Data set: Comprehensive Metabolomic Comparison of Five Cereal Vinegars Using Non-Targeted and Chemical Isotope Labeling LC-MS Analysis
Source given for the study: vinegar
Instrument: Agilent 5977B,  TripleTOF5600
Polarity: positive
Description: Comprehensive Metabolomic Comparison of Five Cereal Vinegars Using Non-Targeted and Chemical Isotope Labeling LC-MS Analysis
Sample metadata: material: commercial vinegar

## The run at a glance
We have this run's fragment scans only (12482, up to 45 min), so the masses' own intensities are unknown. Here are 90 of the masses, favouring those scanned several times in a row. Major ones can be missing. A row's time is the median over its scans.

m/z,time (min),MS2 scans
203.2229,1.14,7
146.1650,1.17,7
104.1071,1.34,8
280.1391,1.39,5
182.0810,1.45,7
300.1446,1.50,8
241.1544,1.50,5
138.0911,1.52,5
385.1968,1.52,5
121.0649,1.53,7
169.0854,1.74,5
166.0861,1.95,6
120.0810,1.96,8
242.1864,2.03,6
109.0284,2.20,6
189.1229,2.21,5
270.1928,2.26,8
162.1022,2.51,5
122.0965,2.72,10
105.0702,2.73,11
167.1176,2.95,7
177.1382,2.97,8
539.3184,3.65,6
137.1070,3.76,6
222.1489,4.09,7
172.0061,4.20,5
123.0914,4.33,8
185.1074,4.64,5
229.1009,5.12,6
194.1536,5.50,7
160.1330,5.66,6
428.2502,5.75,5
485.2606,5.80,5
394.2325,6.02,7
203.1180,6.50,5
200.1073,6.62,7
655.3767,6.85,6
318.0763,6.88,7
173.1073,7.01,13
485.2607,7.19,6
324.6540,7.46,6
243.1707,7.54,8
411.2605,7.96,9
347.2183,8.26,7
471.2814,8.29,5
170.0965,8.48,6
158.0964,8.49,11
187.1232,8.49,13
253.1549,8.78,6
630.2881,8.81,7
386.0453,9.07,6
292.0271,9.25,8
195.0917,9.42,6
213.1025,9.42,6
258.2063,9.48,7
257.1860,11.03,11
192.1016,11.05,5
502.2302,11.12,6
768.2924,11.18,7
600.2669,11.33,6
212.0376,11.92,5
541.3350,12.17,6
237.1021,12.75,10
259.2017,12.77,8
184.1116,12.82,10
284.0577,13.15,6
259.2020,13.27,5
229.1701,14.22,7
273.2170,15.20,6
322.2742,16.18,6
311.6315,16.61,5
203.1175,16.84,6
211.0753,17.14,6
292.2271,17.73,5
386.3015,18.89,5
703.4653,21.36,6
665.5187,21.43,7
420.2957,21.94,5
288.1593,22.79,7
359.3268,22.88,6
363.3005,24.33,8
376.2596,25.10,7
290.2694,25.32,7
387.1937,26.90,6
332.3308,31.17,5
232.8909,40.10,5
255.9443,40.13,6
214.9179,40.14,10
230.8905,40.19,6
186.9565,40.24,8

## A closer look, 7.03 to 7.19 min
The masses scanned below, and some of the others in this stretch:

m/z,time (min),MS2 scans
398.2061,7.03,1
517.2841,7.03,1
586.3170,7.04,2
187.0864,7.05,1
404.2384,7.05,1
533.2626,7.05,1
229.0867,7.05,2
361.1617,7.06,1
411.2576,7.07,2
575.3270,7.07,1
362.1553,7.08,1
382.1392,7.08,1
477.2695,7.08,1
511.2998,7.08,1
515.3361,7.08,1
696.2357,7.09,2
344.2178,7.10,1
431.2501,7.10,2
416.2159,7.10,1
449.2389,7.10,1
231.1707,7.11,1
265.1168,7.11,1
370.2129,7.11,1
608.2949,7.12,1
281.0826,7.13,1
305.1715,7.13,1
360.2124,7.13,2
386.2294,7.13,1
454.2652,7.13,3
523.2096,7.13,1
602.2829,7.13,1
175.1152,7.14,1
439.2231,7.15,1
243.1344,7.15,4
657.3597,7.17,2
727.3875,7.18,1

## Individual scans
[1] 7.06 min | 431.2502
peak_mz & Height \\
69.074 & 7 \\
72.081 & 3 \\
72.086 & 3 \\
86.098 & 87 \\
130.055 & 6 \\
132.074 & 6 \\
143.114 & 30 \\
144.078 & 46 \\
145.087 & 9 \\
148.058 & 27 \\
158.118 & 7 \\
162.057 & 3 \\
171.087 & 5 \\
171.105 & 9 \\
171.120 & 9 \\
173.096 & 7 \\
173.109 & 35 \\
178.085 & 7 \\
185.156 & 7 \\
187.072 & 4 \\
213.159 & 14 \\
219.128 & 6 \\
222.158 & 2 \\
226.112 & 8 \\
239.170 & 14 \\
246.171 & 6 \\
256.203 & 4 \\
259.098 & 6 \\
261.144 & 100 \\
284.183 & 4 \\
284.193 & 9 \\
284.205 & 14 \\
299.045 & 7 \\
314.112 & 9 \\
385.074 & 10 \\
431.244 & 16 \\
Likely formula C19H34N4O7 ([M+H]+, ion C19H35N4O7+). A better scan would help confirm this. Estimated probability 0.92.
Chance of each structure for C19H34N4O7 [M+H]+:
  CCC(C)C(NC(=O)CN)C(=O)NC(C(=O)NC(CCC(=O)O)C(=O)O)C(C)CC (in silico): 7%
  CCC(C)C(NC(=O)CN)C(=O)NC(CC(C)C)C(=O)NC(CCC(=O)O)C(=O)O (in silico): 4%
  CC(C)CC(N)C(=O)NCC(=O)NC(CC(C)C)C(=O)NC(CCC(=O)O)C(=O)O: 4%
  other: 85%
Fragment ions:
  86.098 = C5H12N+
  144.078 = C5H10N3O2+
  145.087 = C7H13O3+
  158.118 = C8H16NO2+
  173.096 = C12H13O+
  213.159 = C11H21N2O2+
  246.171 = C12H24NO4+
  256.203 = C13H26N3O2+
  261.144 = C11H21N2O5+
  284.183 = C10H26N3O6+

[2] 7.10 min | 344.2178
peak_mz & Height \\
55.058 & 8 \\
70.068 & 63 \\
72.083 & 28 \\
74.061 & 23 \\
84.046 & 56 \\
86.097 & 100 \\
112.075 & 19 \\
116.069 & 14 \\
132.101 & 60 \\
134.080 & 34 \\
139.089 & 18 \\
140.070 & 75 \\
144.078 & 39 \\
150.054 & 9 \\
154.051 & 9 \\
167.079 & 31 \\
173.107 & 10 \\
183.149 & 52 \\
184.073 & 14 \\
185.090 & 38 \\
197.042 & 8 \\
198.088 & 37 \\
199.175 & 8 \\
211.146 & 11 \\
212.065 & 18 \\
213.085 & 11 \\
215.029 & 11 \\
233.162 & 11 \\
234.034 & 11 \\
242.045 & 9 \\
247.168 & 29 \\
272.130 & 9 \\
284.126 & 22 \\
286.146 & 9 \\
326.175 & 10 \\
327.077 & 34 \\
Low-mass fragments fit 86.097 C5H12N+, 74.061 C3H8NO+.

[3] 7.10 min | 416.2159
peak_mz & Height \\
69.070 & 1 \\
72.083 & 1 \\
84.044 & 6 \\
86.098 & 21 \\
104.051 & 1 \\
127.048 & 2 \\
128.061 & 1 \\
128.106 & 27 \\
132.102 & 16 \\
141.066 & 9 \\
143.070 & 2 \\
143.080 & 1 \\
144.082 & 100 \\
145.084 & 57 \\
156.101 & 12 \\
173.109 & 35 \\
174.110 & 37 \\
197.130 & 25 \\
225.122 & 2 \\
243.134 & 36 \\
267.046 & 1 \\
Low-mass fragments fit 144.082 C10H10N+, 141.066 C6H9N2O2+, 86.098 C5H12N+, 84.044 C4H6NO+.

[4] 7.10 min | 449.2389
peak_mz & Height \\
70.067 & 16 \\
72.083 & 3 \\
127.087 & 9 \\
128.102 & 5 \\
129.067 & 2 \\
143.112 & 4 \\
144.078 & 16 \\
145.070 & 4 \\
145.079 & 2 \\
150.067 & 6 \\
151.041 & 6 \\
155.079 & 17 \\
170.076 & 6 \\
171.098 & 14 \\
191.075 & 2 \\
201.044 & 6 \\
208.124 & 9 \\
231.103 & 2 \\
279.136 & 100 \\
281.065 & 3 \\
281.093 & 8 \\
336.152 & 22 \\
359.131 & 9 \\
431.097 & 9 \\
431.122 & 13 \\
Best ion formula, uncertain: C22H33N4O6+. Estimated probability 0.80.
Fragment ions:
  127.087 = C6H11N2O+
  150.067 = C7H8N3O+
  279.136 = C14H19N2O4+

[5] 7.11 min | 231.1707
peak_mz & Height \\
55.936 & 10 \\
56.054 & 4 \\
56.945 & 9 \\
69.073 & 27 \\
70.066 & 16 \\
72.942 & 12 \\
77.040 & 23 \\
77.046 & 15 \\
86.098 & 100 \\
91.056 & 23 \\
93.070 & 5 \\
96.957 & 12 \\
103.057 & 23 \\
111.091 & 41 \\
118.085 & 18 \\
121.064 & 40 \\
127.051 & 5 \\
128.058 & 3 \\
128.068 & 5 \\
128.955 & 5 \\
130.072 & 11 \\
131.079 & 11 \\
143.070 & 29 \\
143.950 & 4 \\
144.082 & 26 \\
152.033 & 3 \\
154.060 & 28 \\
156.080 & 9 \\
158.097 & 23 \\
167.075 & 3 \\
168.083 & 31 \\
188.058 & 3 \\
Low-mass fragments fit 70.066 C4H8N+.

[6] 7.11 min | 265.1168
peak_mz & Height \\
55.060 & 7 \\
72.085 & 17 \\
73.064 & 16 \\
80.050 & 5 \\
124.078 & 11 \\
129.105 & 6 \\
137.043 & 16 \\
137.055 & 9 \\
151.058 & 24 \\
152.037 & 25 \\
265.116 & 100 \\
Composition C11H18N2NaO4+; not identified further. Another ion of the same compound would help confirm this.

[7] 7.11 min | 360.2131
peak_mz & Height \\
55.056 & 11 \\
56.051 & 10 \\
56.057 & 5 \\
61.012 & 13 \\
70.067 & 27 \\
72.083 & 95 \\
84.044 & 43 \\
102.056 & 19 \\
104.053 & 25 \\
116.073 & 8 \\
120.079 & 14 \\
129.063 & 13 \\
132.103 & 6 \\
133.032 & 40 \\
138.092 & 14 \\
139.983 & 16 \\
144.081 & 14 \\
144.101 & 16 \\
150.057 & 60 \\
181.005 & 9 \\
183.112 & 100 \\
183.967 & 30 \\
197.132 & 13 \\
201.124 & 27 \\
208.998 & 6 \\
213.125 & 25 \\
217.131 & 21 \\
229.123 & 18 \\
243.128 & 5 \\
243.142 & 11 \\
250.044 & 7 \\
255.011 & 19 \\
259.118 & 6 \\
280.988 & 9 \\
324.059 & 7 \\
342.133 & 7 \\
Low-mass fragments fit 144.081 C10H10N+, 132.103 C6H14NO2+, 84.044 C4H6NO+.

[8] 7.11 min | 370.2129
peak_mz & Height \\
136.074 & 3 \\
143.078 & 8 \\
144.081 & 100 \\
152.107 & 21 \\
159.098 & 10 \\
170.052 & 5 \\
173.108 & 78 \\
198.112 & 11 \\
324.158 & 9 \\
Composition C21H28N3O3+; not identified further. Estimated probability 0.95. Class: Indoles and derivatives.
Fragment ions:
  144.081 = C10H10N+
  152.107 = C9H14NO+
  173.108 = C11H13N2+
  198.112 = C10H16NO3+

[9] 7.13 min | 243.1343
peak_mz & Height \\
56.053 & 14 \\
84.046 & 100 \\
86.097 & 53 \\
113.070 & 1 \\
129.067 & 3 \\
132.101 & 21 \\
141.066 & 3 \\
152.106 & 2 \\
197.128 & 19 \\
Composition C11H19N2O4+; not identified further. Some main peaks are unassigned, so the spectrum may be mixed.

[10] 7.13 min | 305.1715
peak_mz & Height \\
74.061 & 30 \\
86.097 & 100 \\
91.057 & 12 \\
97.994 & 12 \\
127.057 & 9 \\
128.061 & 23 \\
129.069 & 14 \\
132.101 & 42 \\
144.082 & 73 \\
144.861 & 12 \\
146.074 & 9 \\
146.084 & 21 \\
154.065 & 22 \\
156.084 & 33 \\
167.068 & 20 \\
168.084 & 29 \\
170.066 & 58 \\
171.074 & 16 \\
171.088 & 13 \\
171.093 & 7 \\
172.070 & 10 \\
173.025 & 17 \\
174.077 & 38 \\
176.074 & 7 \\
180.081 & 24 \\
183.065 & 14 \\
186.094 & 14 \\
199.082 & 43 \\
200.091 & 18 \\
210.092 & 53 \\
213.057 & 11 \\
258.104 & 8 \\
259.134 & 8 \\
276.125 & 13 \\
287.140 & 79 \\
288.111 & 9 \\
Composition C13H25N2O6+; not identified further. A better scan would help confirm this.

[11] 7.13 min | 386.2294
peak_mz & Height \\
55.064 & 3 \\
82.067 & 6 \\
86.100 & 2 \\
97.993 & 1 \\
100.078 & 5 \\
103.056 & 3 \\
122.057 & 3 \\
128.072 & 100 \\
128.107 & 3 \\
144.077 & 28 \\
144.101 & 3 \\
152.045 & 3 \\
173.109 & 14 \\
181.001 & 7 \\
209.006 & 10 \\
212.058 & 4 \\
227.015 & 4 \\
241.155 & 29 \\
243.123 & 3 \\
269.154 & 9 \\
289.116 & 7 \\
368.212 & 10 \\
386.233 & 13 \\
Low-mass fragments fit 144.077 C5H10N3O2+, 128.072 C6H10NO2+.

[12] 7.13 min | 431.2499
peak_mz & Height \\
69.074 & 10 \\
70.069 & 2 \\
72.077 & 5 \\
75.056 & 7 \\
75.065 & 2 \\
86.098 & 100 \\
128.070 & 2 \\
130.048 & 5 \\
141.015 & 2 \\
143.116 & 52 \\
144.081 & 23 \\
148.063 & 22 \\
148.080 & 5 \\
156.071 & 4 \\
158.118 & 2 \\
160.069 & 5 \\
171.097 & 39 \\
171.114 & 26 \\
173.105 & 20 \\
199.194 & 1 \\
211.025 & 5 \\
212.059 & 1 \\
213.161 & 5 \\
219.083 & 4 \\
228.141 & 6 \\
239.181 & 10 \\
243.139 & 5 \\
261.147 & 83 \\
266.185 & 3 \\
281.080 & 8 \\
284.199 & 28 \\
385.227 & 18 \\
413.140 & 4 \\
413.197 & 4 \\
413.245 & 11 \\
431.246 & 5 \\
Likely formula C19H34N4O7 ([M+H]+, ion C19H35N4O7+). Estimated probability 0.94.
Chance of each structure for C19H34N4O7 [M+H]+:
  CCC(C)C(NC(=O)CN)C(=O)NC(C(=O)NC(CCC(=O)O)C(=O)O)C(C)CC (in silico): 8%
  CCC(C)C(NC(=O)CN)C(=O)NC(CC(C)C)C(=O)NC(CCC(=O)O)C(=O)O (in silico): 4%
  CC(C)CC(N)C(=O)NCC(=O)NC(CC(C)C)C(=O)NC(CCC(=O)O)C(=O)O: 4%
  other: 84%
Fragment ions:
  75.056 = C2H7N2O+
  86.098 = C5H12N+
  144.081 = C10H10N+
  148.063 = C8H8N2O+•
  171.114 = C8H15N2O2+
  173.105 = C6H13N4O2+
  213.161 = C11H21N2O2+
  243.139 = C16H19O2+
  261.147 = C11H21N2O5+
  284.199 = C14H26N3O3+

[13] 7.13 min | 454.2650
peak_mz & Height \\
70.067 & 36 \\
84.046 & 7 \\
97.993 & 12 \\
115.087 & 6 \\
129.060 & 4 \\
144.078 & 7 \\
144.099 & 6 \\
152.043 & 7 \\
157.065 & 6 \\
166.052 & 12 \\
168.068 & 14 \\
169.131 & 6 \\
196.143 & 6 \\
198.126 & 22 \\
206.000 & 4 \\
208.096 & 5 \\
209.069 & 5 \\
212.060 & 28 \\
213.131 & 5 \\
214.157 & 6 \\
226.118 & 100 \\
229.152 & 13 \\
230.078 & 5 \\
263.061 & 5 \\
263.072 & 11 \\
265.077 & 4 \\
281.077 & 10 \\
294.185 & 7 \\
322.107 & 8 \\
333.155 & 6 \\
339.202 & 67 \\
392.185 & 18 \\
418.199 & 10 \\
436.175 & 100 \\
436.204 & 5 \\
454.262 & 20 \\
Likely formula C21H35N5O6 ([M+H]+, ion C21H36N5O6+). Estimated probability 0.93.
Fragment ions:
  84.046 = C4H6NO+
  115.087 = C5H11N2O+
  157.065 = C11H9O+
  166.052 = C11H6N2+•
  168.068 = C11H8N2+•
  212.060 = C12H8N2O2+•
  226.118 = C10H16N3O3+
  230.078 = C8H12N3O5+
  281.077 = C12H13N2O6+
  339.202 = C16H27N4O4+

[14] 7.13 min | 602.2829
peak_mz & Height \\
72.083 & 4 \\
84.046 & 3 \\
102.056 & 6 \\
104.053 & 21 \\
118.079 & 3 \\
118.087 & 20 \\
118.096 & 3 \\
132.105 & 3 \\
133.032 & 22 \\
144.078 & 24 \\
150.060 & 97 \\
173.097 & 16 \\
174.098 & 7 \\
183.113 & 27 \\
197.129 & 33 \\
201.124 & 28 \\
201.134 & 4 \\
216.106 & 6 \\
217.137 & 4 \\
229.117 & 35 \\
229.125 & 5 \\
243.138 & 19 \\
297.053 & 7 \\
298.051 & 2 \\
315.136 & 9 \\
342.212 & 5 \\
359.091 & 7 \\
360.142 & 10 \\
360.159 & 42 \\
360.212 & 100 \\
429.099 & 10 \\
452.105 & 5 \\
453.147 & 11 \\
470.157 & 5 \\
Low-mass fragments fit 118.087 C5H12NO2+, 102.056 C4H8NO2+.

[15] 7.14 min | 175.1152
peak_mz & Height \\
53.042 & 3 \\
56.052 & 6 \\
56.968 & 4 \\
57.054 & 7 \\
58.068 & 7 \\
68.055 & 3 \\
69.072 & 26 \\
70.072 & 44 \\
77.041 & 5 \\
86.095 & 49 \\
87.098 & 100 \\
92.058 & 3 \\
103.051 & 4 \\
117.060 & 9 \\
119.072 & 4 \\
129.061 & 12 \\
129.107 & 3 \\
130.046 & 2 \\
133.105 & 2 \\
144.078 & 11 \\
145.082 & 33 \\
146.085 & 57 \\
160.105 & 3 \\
Best ion formula, uncertain: C8H16NO3+. What was isolated is the M+1 isotope of that ion.

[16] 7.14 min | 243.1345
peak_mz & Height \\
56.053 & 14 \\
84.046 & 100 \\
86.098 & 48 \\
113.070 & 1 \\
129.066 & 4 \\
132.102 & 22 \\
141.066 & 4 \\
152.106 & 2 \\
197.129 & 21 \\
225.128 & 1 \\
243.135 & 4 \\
Composition C11H19N2O4+; not identified further. Some main peaks are unassigned, so the spectrum may be mixed.

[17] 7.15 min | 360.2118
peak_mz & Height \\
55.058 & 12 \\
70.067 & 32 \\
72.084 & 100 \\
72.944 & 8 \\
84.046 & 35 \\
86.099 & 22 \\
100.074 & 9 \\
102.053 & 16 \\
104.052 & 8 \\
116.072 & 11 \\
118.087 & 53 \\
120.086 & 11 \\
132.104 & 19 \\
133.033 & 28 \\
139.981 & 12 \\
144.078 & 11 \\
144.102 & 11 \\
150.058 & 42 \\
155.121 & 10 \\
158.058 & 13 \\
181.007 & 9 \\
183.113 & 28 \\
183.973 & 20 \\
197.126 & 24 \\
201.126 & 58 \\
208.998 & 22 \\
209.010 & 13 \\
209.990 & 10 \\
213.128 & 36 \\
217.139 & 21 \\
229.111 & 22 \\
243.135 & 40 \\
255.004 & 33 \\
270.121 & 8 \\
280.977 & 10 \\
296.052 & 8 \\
Best ion formula, uncertain: C16H30N3O6+. The call may need more than this one scan. Some main peaks are unassigned, so the spectrum may be mixed.

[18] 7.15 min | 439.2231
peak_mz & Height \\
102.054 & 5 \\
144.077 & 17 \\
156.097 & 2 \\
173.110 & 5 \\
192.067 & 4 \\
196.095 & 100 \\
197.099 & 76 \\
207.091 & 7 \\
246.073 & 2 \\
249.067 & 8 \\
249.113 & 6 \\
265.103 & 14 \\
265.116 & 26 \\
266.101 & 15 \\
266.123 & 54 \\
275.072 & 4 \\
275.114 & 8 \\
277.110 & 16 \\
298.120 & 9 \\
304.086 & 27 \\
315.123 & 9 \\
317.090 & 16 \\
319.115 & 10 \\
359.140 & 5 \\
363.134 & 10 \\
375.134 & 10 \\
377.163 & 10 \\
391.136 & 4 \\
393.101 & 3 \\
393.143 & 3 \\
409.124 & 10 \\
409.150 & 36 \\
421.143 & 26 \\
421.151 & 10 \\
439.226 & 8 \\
Low-mass fragments fit 144.077 C5H10N3O2+, 102.054 C4H8NO2+.

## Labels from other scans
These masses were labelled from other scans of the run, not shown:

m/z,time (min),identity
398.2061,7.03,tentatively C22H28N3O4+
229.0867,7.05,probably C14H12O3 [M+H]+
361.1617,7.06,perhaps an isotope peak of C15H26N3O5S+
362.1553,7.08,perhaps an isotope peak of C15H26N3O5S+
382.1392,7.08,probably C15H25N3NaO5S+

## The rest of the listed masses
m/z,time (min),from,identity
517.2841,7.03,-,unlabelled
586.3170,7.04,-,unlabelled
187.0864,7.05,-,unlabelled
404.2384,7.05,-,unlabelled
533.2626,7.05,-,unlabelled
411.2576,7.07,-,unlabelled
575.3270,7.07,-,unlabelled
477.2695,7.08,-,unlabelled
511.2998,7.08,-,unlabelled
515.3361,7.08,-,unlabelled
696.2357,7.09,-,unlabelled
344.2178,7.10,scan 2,unlabelled
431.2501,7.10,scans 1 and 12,probably C19H34N4O7 [M+H]+
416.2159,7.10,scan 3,unlabelled
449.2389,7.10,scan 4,tentatively C22H33N4O6+
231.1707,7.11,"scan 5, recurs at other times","unlabelled (perhaps background, or a peak's tail)"
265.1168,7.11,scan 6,probably C11H18N2NaO4+
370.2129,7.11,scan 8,C21H28N3O3+
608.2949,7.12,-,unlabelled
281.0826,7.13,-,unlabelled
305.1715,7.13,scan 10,probably C13H25N2O6+
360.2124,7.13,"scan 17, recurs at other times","tentatively C16H30N3O6+ (the spectrum may be mixed) (perhaps background, or a peak's tail)"
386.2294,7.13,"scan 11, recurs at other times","unlabelled (perhaps background, or a peak's tail)"
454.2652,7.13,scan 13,probably C21H35N5O6 [M+H]+
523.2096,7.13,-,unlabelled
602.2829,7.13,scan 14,unlabelled
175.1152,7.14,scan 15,perhaps an isotope peak of C8H16NO3+
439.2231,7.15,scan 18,unlabelled
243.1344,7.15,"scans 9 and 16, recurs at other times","probably C11H19N2O4+ (the spectrum may be mixed) (perhaps background, or a peak's tail)"
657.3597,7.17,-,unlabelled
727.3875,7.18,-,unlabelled